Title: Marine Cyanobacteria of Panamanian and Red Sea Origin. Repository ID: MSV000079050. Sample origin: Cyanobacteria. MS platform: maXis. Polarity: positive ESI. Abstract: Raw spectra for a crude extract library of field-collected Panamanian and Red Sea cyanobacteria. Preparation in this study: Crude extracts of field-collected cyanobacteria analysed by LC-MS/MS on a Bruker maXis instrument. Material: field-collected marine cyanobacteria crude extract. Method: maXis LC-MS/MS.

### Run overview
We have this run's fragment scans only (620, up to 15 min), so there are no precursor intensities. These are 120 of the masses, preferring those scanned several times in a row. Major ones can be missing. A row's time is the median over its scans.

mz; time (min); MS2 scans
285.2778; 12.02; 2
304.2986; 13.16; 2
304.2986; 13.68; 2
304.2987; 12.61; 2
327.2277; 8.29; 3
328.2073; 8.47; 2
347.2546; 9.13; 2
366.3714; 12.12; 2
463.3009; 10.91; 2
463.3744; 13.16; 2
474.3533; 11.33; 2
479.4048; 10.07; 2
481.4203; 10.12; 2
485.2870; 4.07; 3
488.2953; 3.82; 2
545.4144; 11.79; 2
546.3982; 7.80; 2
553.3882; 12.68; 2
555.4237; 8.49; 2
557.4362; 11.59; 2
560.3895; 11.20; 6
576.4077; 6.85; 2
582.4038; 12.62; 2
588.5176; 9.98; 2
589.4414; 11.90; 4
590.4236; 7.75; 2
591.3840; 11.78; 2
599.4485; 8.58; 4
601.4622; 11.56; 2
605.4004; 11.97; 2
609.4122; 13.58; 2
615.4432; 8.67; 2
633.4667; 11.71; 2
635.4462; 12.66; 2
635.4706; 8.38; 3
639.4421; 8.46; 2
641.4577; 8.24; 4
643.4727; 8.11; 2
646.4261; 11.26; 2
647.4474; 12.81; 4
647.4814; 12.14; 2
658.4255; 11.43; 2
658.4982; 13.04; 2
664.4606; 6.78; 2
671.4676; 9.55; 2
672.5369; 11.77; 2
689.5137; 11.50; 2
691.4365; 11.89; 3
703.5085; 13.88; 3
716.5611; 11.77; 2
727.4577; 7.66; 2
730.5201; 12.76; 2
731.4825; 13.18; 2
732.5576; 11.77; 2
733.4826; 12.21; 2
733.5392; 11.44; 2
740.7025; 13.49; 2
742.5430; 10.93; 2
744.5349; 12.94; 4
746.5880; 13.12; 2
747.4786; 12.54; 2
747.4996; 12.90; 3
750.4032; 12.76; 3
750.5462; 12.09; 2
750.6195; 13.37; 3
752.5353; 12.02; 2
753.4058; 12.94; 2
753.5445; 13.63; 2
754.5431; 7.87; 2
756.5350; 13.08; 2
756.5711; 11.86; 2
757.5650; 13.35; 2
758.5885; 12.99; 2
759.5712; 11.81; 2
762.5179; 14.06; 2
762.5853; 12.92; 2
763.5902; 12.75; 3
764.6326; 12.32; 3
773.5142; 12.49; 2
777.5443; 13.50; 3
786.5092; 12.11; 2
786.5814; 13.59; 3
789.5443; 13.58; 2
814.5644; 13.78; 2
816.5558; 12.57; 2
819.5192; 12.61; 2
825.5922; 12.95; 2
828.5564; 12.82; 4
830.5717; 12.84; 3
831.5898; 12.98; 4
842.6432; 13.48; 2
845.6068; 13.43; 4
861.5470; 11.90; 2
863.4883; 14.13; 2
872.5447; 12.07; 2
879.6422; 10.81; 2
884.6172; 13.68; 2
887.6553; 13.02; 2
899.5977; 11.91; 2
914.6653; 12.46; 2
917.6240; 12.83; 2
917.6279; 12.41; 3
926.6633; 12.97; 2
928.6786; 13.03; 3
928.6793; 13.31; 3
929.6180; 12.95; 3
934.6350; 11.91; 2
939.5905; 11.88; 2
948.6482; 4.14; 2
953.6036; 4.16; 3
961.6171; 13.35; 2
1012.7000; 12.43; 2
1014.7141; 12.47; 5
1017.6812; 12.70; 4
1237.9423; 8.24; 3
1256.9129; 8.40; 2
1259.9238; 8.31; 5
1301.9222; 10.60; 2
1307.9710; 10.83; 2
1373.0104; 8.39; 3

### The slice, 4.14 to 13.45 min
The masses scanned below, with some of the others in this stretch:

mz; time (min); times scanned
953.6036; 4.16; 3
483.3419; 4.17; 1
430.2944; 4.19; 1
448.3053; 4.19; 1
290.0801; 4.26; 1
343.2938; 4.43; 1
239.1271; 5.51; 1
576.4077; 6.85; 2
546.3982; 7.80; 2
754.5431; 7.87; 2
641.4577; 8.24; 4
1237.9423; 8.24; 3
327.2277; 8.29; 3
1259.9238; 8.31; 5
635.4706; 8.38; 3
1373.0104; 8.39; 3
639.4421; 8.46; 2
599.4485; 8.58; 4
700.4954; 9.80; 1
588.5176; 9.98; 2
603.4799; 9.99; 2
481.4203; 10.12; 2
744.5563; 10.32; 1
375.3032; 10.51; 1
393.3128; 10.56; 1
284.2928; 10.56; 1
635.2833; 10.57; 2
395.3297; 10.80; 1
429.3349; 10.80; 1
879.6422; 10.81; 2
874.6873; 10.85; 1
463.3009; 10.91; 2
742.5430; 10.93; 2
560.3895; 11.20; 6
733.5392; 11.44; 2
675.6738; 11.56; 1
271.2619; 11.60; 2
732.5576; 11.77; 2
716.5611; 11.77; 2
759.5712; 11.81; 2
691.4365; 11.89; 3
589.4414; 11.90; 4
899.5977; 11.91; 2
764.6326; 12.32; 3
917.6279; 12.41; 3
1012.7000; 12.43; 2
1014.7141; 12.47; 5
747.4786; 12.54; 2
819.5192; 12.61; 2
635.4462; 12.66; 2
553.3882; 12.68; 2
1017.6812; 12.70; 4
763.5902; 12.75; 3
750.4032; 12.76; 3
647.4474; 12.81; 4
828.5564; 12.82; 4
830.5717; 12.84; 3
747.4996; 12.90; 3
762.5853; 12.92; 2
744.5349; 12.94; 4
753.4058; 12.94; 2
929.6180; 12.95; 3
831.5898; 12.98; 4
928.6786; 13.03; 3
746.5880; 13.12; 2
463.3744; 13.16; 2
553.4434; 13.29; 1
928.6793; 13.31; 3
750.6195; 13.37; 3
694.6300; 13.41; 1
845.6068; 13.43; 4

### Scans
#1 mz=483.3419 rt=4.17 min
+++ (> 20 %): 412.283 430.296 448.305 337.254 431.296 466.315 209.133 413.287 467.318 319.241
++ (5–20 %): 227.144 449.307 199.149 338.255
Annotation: glycocholic acid, CC(CCC(=O)NCC(=O)O)C1CCC2C3C(O)CC4CC(O)CCC4(C)C3CC(O)C12C or a close isomer (C26H43NO6, [M+NH4]+). Likely class: Steroids and steroid derivatives.
Possible structures for C26H43NO6 [M+NH4]+ (probability):
  glycocholic acid, CC(CCC(=O)NCC(=O)O)C1CCC2C3C(O)CC4CC(O)CCC4(C)C3CC(O)C12C (0.45)
  CC(CCC(=O)NCC(=O)O)C1CCC2C3(O)CCC4CC(O)CCC4(C)C3CC(O)C12C (0.07)
  CC(CCC(=O)NCC(=O)O)C1CCC2C3CC(O)C4CC(O)CCC4(C)C3CC(O)C12C (0.04)
  not listed (0.44)

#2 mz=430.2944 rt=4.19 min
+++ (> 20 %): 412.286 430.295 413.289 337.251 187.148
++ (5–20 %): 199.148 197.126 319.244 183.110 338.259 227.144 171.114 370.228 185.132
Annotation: Appears at about the same time as scan 1, and together they fit one molecule, C26H43NO6, as [M+NH4]+ there and [M+H-2H2O]+ here. So this ion is probably C26H40NO4+.

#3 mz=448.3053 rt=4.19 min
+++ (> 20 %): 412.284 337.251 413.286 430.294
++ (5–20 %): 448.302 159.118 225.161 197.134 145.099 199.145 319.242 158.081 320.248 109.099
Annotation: Comes out with scan 1, and together they fit one molecule, C26H43NO6, as [M+NH4]+ there and [M+H-H2O]+ here. Fragment formulas: 412.284 C26H38NO3+, 337.251 C24H33O+. Tentatively glycocholic acid, CC(CCC(=O)NCC(=O)O)C1CCC2C3C(O)CC4CC(O)CCC4(C)C3CC(O)C12C (C26H43NO6, [M+H-H2O]+). Likely class: Steroids and steroid derivatives.
Possible structures (probability):
  glycocholic acid, CC(CCC(=O)NCC(=O)O)C1CCC2C3C(O)CC4CC(O)CCC4(C)C3CC(O)C12C as [M+H-H2O]+ (0.59)
  7-oxo-glycolithocholate, CC(CCC(=O)NCC(=O)O)C1CCC2C3C(=O)CC4CC(O)CCC4(C)C3CCC12C as [M+H]+ (0.07)
  not listed (0.34)

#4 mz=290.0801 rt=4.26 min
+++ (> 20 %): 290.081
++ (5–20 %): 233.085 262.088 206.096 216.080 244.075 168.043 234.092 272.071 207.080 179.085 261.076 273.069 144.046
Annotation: Ion C18H12NO3+, likely [M+H]+ of C18H11NO3; structure open.
Possible structures for C18H11NO3 [M+H]+ (probability):
  2-(3-Hydroxyquinolin-2-yl)indene-1,3-dione, O=C1c2ccccc2C(=O)C1c1nc2ccccc2cc1O (0.29)
  O=C1C(=O)c2c([nH]c3ccccc23)C1=Cc1ccc(O)cc1 (0.08)
  6-hydroxy-4-(1H-indol-3-yl)naphthalene-1,2-dione, O=C1C=C(c2c[nH]c3ccccc23)c2cc(O)ccc2C1=O (0.04)
  N#Cc1c(C=Cc2ccc(O)cc2)c2ccccc2oc1=O (0.03)
  not listed (0.56)

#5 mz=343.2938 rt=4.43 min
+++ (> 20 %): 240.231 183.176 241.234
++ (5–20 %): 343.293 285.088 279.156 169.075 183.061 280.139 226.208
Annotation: Fragments: 240.231 C15H30NO+, 183.176 C12H23O+. Ion formula C19H39N2O3+; adduct and structure open. Likely class: Carboxylic acids and derivatives.

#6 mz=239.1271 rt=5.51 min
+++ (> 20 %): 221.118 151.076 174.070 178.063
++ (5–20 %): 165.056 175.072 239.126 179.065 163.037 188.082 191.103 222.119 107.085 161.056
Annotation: Ion formula C13H19O4+; adduct and structure open.
Possible structures for C13H18O4 [M+H]+ (probability):
  4-O-methylolivetolcarboxylic acid, CCCCCc1cc(OC)cc(O)c1C(=O)O (0.22)
  not listed (0.78)

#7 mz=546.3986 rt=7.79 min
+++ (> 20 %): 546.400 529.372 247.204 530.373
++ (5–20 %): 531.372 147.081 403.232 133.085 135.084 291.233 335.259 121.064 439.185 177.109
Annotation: Assigned product ions: 529.372 C29H53O8+, 403.232 C20H35O8+, 247.204 C17H27O+, 147.081 C10H11O+. Tentative composition C29H56NO8+.

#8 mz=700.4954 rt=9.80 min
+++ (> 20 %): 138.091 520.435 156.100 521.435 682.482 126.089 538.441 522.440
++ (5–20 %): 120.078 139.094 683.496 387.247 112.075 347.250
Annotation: Tentatively the lipid HexCer 32:3;O4 (C38H69NO10, [M+H]+).

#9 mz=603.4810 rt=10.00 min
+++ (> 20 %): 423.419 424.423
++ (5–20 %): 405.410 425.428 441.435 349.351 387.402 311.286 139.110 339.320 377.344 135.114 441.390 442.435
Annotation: Ion C34H67O8+, likely [M+H]+ of C34H66O8; structure open. Likely class: Fatty Acyls.

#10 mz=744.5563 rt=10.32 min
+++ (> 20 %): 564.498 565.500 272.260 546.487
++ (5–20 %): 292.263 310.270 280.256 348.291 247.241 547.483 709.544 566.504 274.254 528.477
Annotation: Tentative composition C41H78NO10+.

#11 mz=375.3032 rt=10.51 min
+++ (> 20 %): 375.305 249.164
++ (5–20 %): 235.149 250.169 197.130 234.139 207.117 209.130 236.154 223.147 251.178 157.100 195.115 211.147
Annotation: Tentative composition C28H39+. Another ion of the same compound would help confirm this.

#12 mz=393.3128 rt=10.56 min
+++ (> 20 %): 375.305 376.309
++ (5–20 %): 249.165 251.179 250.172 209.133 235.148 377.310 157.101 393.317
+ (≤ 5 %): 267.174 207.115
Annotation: Ion formula C28H41O+; adduct and structure open.

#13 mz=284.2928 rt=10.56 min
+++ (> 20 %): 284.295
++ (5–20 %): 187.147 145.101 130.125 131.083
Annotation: Tentative composition C18H38NO+.

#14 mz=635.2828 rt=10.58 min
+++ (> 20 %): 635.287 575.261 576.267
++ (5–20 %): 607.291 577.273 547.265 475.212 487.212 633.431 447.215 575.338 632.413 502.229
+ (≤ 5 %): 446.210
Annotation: Tentative composition C34H44NaO10+.
Possible structures for C34H44O10 [M+Na]+ (probability):
  CC(=O)OCC1=C(C)CC(C(C)C2CCC3C4CC5OC56C(OC(C)=O)C=CC(=O)C6(COC(C)=O)C4CCC23C)OC1=O (0.05)
  CC(=O)OCC1=C(C)CC(C(C)C2CCC3C4CC5OC56C(OC(C)=O)C=CC(=O)C6(C)C4CC(OC(C)=O)C23C)OC1=O (0.04)
  CC(=O)OCC1=C(C)CC(C(C)C2CC(OC(C)=O)C3C4CC5OC56C(OC(C)=O)C=CC(=O)C6(C)C4CCC23C)OC1=O (0.03)
  not listed (0.88)

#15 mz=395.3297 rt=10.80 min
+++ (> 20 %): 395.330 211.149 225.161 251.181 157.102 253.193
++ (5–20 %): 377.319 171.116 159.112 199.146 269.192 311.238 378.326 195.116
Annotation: Fragment formulas: 251.181 C19H23+, 211.149 C16H19+. Ion formula C28H43O+; adduct and structure open. Likely class: Steroids and steroid derivatives.
Possible structures (probability):
  Cerevisterol, CC(C)C(C)C=CC(C)C1CCC2C3=CC(O)C4(O)CC(O)CCC4(C)C3CCC21C as [M+H-2H2O]+ (0.30)
  ergosta-5,7,22,24(28)-tetraen-3beta-ol, C=C(C=CC(C)C1CCC2C3=CC=C4CC(O)CCC4(C)C3CCC21C)C(C)C as [M+H]+ (0.14)
  2beta,3beta,12alpha-trihydroxyergosta-7,22-diene, CC(C)C(C)C=CC(C)C1CCC2C3=CCC4CC(O)C(O)CC4(C)C3CC(O)C21C as [M+H-2H2O]+ (0.06)
  not listed (0.50)

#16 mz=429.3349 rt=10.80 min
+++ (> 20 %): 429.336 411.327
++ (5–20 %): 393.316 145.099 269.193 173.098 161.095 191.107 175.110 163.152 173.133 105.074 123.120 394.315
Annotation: Ion formula C28H45O3+; adduct and structure open.

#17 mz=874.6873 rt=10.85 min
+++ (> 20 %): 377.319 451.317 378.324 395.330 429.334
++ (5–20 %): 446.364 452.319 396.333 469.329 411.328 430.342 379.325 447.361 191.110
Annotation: Fragment formulas: 451.317 C30H43O3+, 377.319 C28H41+. Tentative composition C56H92NO6+.

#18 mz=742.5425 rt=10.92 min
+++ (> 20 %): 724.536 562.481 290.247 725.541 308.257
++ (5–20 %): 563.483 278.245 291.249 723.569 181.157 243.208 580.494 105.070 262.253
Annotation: Assigned product ions: 724.536 C41H74NO9+, 562.481 C35H64NO4+, 290.247 C19H32NO+. Ion C41H76NO10+, likely [M+H]+ of C41H75NO10; structure open.

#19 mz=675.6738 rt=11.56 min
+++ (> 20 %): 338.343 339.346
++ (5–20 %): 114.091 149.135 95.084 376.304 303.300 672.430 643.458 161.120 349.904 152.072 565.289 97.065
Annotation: Ion formula C44H87N2O2+; adduct and structure open. A better scan would help confirm this.

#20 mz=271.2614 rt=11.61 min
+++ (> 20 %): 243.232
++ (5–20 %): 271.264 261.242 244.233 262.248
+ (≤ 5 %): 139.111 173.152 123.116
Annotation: Ion C17H35O2+, likely [M+H]+ of C17H34O2; structure open. Likely class: Fatty Acyls.
Possible structures for C17H34O2 [M+H]+ (probability):
  Ethyl pentadecanoate, CCCCCCCCCCCCCCC(=O)OCC (0.43)
  not listed (0.57)

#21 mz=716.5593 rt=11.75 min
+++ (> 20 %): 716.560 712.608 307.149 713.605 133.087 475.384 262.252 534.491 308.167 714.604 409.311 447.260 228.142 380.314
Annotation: Tentative composition C40H76NO9+. What was isolated is the M+2 isotope of that ion.

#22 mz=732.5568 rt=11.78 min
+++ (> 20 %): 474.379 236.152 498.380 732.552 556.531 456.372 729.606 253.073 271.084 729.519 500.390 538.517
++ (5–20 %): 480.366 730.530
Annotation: Ion C40H78NO10+, likely [M+H]+ of C40H77NO10; structure open. Likely class: Sphingolipids. A better scan would help confirm this.
Possible structures for C40H77NO10 [M+H]+ (probability):
  CCCCCCCCCCCCCCCC(O)C(COC1OC(C(=O)O)C(O)C(O)C1O)NC(=O)C(O)CCCCCCCCCCCCCC (in silico) (0.18)
  not listed (0.82)

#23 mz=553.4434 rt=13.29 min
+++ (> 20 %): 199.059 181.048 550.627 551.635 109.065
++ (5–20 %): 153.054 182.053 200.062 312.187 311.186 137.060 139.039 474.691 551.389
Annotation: Ion C33H61O6+, likely [M+H]+ of C33H60O6; structure open.
Possible structures for C33H60O6 [M+H]+ (probability):
  tris(2-ethylhexyl) cyclohexane-1,2,4-tricarboxylate, CCCCC(CC)COC(=O)C1CCC(C(=O)OCC(CC)CCCC)C(C(=O)OCC(CC)CCCC)C1 (0.16)
  tris(2-ethylhexyl) cyclohexane-1,2,3-tricarboxylate, CCCCC(CC)COC(=O)C1CCCC(C(=O)OCC(CC)CCCC)C1C(=O)OCC(CC)CCCC (0.13)
  trioctyl cyclohexane-1,3,5-tricarboxylate, CCCCCCCCOC(=O)C1CC(C(=O)OCCCCCCCC)CC(C(=O)OCCCCCCCC)C1 (0.06)
  tris(2-ethylhexyl) cyclohexane-1,3,5-tricarboxylate, CCCCC(CC)COC(=O)C1CC(C(=O)OCC(CC)CCCC)CC(C(=O)OCC(CC)CCCC)C1 (0.04)
  tris(6-methylheptyl) cyclohexane-1,3,5-tricarboxylate, CC(C)CCCCCOC(=O)C1CC(C(=O)OCCCCCC(C)C)CC(C(=O)OCCCCCC(C)C)C1 (0.03)
  not listed (0.58)

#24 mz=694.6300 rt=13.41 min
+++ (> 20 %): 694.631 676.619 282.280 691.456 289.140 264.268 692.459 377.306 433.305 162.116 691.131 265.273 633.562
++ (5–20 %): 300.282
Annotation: Fragment formulas: 676.619 C43H82NO4+, 282.280 C18H36NO+. Tentative composition C43H84NO5+.

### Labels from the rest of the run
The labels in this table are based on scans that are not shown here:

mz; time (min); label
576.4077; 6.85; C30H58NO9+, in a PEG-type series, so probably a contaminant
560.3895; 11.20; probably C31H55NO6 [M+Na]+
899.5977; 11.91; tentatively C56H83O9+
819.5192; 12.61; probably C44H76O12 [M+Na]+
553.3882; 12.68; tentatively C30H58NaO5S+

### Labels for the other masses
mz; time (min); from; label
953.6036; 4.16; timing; probably [2M+Na]+ of the molecule that gives 483.3419 (glycocholic acid or an isomer)
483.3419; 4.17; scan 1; glycocholic acid or an isomer, C26H43NO6 [M+NH4]+
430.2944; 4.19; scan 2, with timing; probably [M+H-2H2O]+ of the molecule that gives 483.3419 (glycocholic acid or an isomer)
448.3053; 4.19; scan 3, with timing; probably [M+H-H2O]+ of the molecule that gives 483.3419 (glycocholic acid or an isomer)
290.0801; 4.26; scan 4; probably C18H11NO3 [M+H]+
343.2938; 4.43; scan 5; C19H39N2O3+
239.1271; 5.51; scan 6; C13H19O4+
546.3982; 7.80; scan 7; tentatively C29H56NO8+
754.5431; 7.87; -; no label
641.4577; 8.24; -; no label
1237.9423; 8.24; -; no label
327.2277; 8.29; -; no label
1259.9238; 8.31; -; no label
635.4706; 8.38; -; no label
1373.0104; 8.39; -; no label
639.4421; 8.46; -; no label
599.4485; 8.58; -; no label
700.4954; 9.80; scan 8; tentatively HexCer 32:3;O4, C38H69NO10 [M+H]+
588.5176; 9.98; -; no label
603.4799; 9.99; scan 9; probably C34H66O8 [M+H]+
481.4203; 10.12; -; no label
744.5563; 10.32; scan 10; tentatively C41H78NO10+
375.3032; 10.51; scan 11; tentatively C28H39+
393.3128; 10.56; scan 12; C28H41O+
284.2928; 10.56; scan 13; tentatively C18H38NO+
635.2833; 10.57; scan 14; tentatively C34H44NaO10+
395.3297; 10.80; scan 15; C28H43O+
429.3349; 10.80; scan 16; C28H45O3+
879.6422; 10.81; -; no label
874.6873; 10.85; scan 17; tentatively C56H92NO6+
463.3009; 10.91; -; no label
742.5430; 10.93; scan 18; probably C41H75NO10 [M+H]+
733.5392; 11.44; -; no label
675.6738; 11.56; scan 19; probably C44H87N2O2+
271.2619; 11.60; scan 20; probably C17H34O2 [M+H]+
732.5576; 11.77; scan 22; probably C40H77NO10 [M+H]+
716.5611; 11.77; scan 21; perhaps an isotope peak of C40H76NO9+
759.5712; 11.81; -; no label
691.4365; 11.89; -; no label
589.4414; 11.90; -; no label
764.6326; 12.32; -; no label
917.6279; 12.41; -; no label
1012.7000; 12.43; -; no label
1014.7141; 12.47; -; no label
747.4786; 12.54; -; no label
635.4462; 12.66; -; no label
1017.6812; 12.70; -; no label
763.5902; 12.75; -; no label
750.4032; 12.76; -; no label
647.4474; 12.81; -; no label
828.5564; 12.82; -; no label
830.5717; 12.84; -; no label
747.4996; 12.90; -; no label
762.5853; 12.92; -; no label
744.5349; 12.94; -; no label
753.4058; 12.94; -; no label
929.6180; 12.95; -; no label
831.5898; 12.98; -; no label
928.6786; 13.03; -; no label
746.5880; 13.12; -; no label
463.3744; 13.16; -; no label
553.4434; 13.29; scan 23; probably C33H60O6 [M+H]+
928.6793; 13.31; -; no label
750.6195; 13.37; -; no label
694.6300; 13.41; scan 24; tentatively C43H84NO5+
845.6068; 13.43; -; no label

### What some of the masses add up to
- At 4.17 min, 4 masses probably come from one molecule, glycocholic acid or an isomer (C26H43NO6): 483.3419 [M+NH4]+, 448.3053 [M+H-H2O]+, 430.2944 [M+H-2H2O]+ and 953.6036 [2M+Na]+.